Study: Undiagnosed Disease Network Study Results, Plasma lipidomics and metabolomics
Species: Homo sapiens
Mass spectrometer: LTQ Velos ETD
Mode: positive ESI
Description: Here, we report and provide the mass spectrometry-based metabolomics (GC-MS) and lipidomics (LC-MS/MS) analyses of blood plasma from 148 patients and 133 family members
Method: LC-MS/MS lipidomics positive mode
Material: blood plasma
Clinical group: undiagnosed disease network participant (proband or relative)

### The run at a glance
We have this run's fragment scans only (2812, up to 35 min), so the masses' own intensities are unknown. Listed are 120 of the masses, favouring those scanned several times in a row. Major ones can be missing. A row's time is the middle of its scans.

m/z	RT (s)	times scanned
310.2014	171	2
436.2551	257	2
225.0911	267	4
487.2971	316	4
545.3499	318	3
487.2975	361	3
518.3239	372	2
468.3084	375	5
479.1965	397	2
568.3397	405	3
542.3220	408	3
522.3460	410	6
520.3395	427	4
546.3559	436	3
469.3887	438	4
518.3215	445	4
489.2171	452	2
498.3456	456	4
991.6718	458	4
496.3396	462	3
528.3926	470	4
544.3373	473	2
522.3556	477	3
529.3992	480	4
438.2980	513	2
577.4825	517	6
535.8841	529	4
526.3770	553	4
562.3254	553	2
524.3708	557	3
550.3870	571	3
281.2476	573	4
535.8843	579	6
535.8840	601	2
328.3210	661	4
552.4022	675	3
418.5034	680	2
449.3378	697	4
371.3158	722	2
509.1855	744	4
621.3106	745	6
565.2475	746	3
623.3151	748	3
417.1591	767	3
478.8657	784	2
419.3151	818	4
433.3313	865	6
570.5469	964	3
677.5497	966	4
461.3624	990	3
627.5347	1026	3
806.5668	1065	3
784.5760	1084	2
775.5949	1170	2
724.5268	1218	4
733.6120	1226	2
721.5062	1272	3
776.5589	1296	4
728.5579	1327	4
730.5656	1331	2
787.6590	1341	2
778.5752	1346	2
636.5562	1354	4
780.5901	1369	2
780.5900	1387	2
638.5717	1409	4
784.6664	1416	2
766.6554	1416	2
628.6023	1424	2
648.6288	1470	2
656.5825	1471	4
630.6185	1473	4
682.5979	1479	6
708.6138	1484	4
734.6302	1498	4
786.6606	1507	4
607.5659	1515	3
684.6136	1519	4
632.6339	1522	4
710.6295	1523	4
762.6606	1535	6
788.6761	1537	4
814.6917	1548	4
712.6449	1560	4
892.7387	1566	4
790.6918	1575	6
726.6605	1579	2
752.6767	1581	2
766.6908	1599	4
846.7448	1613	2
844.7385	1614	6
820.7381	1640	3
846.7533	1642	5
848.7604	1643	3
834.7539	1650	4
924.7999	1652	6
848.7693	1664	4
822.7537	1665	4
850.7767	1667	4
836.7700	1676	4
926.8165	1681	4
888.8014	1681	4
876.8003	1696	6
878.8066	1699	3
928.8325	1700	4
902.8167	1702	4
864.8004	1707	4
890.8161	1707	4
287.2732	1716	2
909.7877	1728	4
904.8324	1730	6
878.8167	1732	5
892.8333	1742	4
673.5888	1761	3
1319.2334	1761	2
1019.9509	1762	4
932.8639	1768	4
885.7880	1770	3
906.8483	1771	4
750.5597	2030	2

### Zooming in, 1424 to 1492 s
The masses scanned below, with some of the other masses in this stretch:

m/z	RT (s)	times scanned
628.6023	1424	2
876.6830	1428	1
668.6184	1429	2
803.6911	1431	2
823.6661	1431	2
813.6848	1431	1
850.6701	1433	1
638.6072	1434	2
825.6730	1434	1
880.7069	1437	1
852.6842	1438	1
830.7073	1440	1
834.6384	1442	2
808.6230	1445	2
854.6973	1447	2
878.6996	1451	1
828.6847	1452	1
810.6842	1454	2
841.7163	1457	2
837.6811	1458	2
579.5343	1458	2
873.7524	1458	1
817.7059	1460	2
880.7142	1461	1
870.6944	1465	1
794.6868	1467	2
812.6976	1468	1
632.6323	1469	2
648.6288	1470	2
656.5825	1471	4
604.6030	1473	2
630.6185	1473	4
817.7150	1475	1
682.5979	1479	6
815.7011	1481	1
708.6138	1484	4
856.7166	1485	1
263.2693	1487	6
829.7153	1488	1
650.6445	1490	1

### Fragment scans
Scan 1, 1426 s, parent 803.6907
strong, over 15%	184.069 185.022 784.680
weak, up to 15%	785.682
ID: Best ion formula, uncertain: C46H94N2O6P+. What was isolated is the M+2 isotope of that ion.

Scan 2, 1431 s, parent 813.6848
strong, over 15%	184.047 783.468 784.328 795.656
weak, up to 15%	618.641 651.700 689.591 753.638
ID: Best ion formula, uncertain: C47H94N2O6P+. A better scan would help confirm this.

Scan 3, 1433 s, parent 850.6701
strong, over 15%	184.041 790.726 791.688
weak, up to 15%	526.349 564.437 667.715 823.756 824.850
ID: Best ion formula, uncertain: C50H93NO7P+. A better scan would help confirm this. Much of the strong signal is not assigned to this ion.

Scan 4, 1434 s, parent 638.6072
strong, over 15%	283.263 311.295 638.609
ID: Composition C40H80NO4+; not identified further. Estimated probability 0.95.
Fragment ions: m/z 283.263 C18H35O2+; m/z 311.295 C20H39O2+; m/z 638.609 C40H80NO4+ precursor

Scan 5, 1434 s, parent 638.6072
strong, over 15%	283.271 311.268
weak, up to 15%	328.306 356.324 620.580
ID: Best ion formula, uncertain: C40H80NO4+. A better scan would help confirm this. Much of the strong signal is not assigned to this ion.

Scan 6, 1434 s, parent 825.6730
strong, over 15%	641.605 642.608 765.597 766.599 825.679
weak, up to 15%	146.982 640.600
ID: Probably SM 41:1;O2, C46H93N2O6P, as [M+Na]+. What was isolated is the M+2 isotope of that ion. Estimated probability 0.75.

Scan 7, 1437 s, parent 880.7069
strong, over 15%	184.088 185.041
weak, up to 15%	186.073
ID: A weak lead: PC O-44:5, C52H96NO7P, [M+H]+. What was isolated is the M+2 isotope of that ion. Estimated probability 0.56.

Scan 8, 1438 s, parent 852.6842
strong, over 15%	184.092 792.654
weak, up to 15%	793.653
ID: Best ion formula, uncertain: C50H95NO7P+. A better scan would help confirm this.

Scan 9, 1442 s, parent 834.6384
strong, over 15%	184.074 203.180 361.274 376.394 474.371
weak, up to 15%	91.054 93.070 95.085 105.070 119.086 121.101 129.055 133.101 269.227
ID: Composition C49H89NO7P+; not identified further. Estimated probability 0.93. Likely class: Glycerophospholipids.
Fragment ions: m/z 91.054 C7H7+; m/z 93.070 C7H9+; m/z 95.085 C7H11+; m/z 105.070 C8H9+; m/z 119.086 C9H11+; m/z 121.101 C9H13+; m/z 129.055 C6H9O3+; m/z 133.101 C10H13+; m/z 184.074 C5H15NO4P+; m/z 203.180 C15H23+; m/z 269.227 C20H29+; m/z 361.274 C23H37O3+; m/z 376.394 C26H50N+; m/z 474.371 C26H53NO4P+

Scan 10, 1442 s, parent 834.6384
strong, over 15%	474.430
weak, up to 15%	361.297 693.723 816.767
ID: Composition C49H89NO7P+; not identified further. Estimated probability 0.91. Likely class: Glycerophospholipids. A better scan would help confirm this.
Fragment ions: m/z 361.297 C23H39NO2+•; m/z 474.430 C31H56NO2+

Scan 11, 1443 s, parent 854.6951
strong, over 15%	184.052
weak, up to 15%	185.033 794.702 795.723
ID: Ion C50H97NO7P+, likely [M+H]+ of C50H96NO7P; structure open. A better scan would help confirm this. Estimated probability 0.73.

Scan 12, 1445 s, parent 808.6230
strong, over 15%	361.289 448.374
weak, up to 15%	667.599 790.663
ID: Composition C47H87NO7P+; not identified further. A better scan would help confirm this.

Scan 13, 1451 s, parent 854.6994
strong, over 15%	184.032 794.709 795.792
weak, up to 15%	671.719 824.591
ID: Best ion formula, uncertain: C50H97NO7P+. A better scan would help confirm this.

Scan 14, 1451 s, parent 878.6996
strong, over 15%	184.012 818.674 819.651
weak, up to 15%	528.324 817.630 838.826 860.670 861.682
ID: Best ion formula, uncertain: C52H97NO7P+. A better scan would help confirm this.

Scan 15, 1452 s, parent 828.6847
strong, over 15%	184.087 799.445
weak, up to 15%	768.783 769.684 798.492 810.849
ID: Composition C48H95NO7P+; not identified further. A better scan would help confirm this.

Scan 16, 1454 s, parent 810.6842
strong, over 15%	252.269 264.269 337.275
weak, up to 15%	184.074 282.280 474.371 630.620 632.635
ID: HexCer 18:1;O2/24:1, C48H91NO8, [M+H]+; hexosylceramide by its class-specific fragments.
Fragment ions: m/z 252.269 C17H34N+; m/z 264.269 C18H34N+; m/z 282.280 C18H36NO+; m/z 337.275 C21H37O3+; m/z 630.620 C42H80NO2+; m/z 632.635 C42H82NO2+

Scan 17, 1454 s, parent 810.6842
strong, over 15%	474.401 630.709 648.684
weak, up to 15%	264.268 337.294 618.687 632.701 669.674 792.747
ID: Composition C48H92NO8+; not identified further. A better scan would help confirm this.

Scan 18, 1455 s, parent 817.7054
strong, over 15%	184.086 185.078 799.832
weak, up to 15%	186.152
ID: Best ion formula, uncertain: C47H96N2O6P+. What was isolated is the M+2 isotope of that ion. Estimated probability 0.58.

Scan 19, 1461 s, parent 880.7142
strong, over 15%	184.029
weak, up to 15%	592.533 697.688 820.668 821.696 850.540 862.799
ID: Best ion formula, uncertain: C52H99NO7P+. A better scan would help confirm this. Estimated probability 0.73.
Fragment ions: m/z 184.029 C8H9O3P+•; m/z 592.533 C37H70NO4+

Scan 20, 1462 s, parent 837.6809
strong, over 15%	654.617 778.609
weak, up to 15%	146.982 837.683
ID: Probably SM 42:1;O2, C47H95N2O6P, as [M+Na]+. Estimated probability 0.83.
Fragment ions: m/z 146.982 C2H5NaO4P+; m/z 778.609 C44H86NNaO6P+ loss of C3H9N; m/z 837.683 C47H95N2NaO6P+ precursor

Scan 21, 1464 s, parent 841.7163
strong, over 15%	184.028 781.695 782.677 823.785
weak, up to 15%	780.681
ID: Probably SM 44:2;O2, C49H97N2O6P, as [M+H]+. A better scan would help confirm this. Estimated probability 0.79.
Fragment ions: m/z 184.028 C8H9O3P+•; m/z 781.695 C47H94N2O4P+ loss of C2H4O2; m/z 782.677 C47H93NO5P+ loss of C2H5NO

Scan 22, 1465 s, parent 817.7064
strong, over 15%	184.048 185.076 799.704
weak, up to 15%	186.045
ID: Best ion formula, uncertain: C47H96N2O6P+. What was isolated is the M+2 isotope of that ion.

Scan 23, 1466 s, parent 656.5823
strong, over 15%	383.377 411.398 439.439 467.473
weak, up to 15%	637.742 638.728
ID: Best ion formula, uncertain: C39H78NO6+.

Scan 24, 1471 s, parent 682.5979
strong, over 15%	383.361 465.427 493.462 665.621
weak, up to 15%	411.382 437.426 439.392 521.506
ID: Composition C41H80NO6+; not identified further. A better scan would help confirm this.

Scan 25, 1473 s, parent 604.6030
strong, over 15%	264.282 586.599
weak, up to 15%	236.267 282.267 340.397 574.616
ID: Composition C40H78NO2+; not identified further. A better scan would help confirm this.

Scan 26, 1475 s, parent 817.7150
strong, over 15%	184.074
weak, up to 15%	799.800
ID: [M+H]+ of SM 42:0;O2, C47H97N2O6P. Estimated probability 0.93.
Fragment ions: m/z 184.074 C5H15NO4P+

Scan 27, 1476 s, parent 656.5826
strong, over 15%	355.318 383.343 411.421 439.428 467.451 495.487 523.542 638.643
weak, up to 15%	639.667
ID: Best ion formula, uncertain: C39H78NO6+.

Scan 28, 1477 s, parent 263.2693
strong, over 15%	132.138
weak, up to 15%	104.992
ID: Best ion formula, uncertain: C14H35N2O2+. Estimated probability 0.74.
Fragment ions: m/z 132.138 C7H18NO+

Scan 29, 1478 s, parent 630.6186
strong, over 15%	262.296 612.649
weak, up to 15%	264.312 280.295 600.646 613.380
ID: Composition C42H80NO2+; not identified further. A better scan would help confirm this. Much of the strong signal is not assigned to this ion.

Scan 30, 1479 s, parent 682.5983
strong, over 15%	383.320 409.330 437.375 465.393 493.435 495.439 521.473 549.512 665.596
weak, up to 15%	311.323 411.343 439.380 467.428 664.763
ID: Composition C41H80NO6+; not identified further.

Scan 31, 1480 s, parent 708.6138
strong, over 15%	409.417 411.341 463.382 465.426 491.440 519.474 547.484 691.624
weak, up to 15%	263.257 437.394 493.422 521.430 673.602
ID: Best ion formula, uncertain: C43H82NO6+. A better scan would help confirm this. Much of the strong signal is not assigned to this ion.

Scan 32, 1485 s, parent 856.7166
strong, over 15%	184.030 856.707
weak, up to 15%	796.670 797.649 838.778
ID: Probably PC O-42:2, C50H98NO7P, as [M+H]+. A better scan would help confirm this. Estimated probability 0.75.

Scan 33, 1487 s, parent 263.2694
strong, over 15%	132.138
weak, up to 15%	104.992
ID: Best ion formula, uncertain: C14H35N2O2+. Estimated probability 0.74.
Fragment ions: m/z 132.138 C7H18NO+

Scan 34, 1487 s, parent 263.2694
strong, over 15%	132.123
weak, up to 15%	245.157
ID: Best ion formula, uncertain: C14H35N2O2+. A better scan would help confirm this. Much of the strong signal is not assigned to this ion.

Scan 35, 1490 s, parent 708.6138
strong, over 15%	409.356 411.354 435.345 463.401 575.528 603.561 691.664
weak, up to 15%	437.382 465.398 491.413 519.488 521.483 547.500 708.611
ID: Best ion formula, uncertain: C43H82NO6+.

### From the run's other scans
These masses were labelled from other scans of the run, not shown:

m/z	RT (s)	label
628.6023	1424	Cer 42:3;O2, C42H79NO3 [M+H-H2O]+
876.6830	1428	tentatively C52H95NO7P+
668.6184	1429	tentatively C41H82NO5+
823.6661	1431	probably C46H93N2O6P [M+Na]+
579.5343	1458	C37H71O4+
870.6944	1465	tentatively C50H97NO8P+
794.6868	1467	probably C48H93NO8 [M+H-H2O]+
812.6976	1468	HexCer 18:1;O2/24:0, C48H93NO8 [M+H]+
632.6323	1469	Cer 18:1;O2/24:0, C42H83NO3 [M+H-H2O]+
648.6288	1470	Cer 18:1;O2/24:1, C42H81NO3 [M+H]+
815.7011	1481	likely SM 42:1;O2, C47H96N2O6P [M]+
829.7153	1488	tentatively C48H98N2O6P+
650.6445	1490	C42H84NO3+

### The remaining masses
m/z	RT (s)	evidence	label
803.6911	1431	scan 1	perhaps an isotope peak of C46H94N2O6P+
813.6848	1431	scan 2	tentatively C47H94N2O6P+
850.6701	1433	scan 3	tentatively C50H93NO7P+ (the spectrum may be mixed)
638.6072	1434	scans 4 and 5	C40H80NO4+
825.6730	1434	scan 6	perhaps an isotope peak of C46H93N2NaO6P+
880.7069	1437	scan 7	perhaps an isotope peak of C52H97NO7P+
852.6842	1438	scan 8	tentatively C50H95NO7P+
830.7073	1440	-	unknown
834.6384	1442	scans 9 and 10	C49H89NO7P+
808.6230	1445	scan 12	probably C47H87NO7P+
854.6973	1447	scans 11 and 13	probably C50H96NO7P [M+H]+
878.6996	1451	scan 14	tentatively C52H97NO7P+
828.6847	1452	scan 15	probably C48H95NO7P+
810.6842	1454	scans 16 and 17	HexCer 18:1;O2/24:1, C48H91NO8 [M+H]+
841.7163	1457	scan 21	likely SM 44:2;O2, C49H97N2O6P [M+H]+
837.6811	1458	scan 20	likely SM 42:1;O2, C47H95N2O6P [M+Na]+
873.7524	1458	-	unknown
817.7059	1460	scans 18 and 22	perhaps an isotope peak of C47H96N2O6P+
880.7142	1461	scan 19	tentatively C52H99NO7P+
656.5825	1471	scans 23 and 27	tentatively C39H78NO6+
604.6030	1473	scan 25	probably C40H78NO2+
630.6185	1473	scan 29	probably C42H80NO2+ (the spectrum may be mixed)
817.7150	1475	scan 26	SM 42:0;O2, C47H97N2O6P [M+H]+
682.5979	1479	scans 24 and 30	probably C41H80NO6+
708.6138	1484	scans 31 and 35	tentatively C43H82NO6+ (the spectrum may be mixed)
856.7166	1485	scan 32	likely PC O-42:2, C50H98NO7P [M+H]+
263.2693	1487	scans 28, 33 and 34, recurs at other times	tentatively C14H35N2O2+ (perhaps background, or a peak's tail)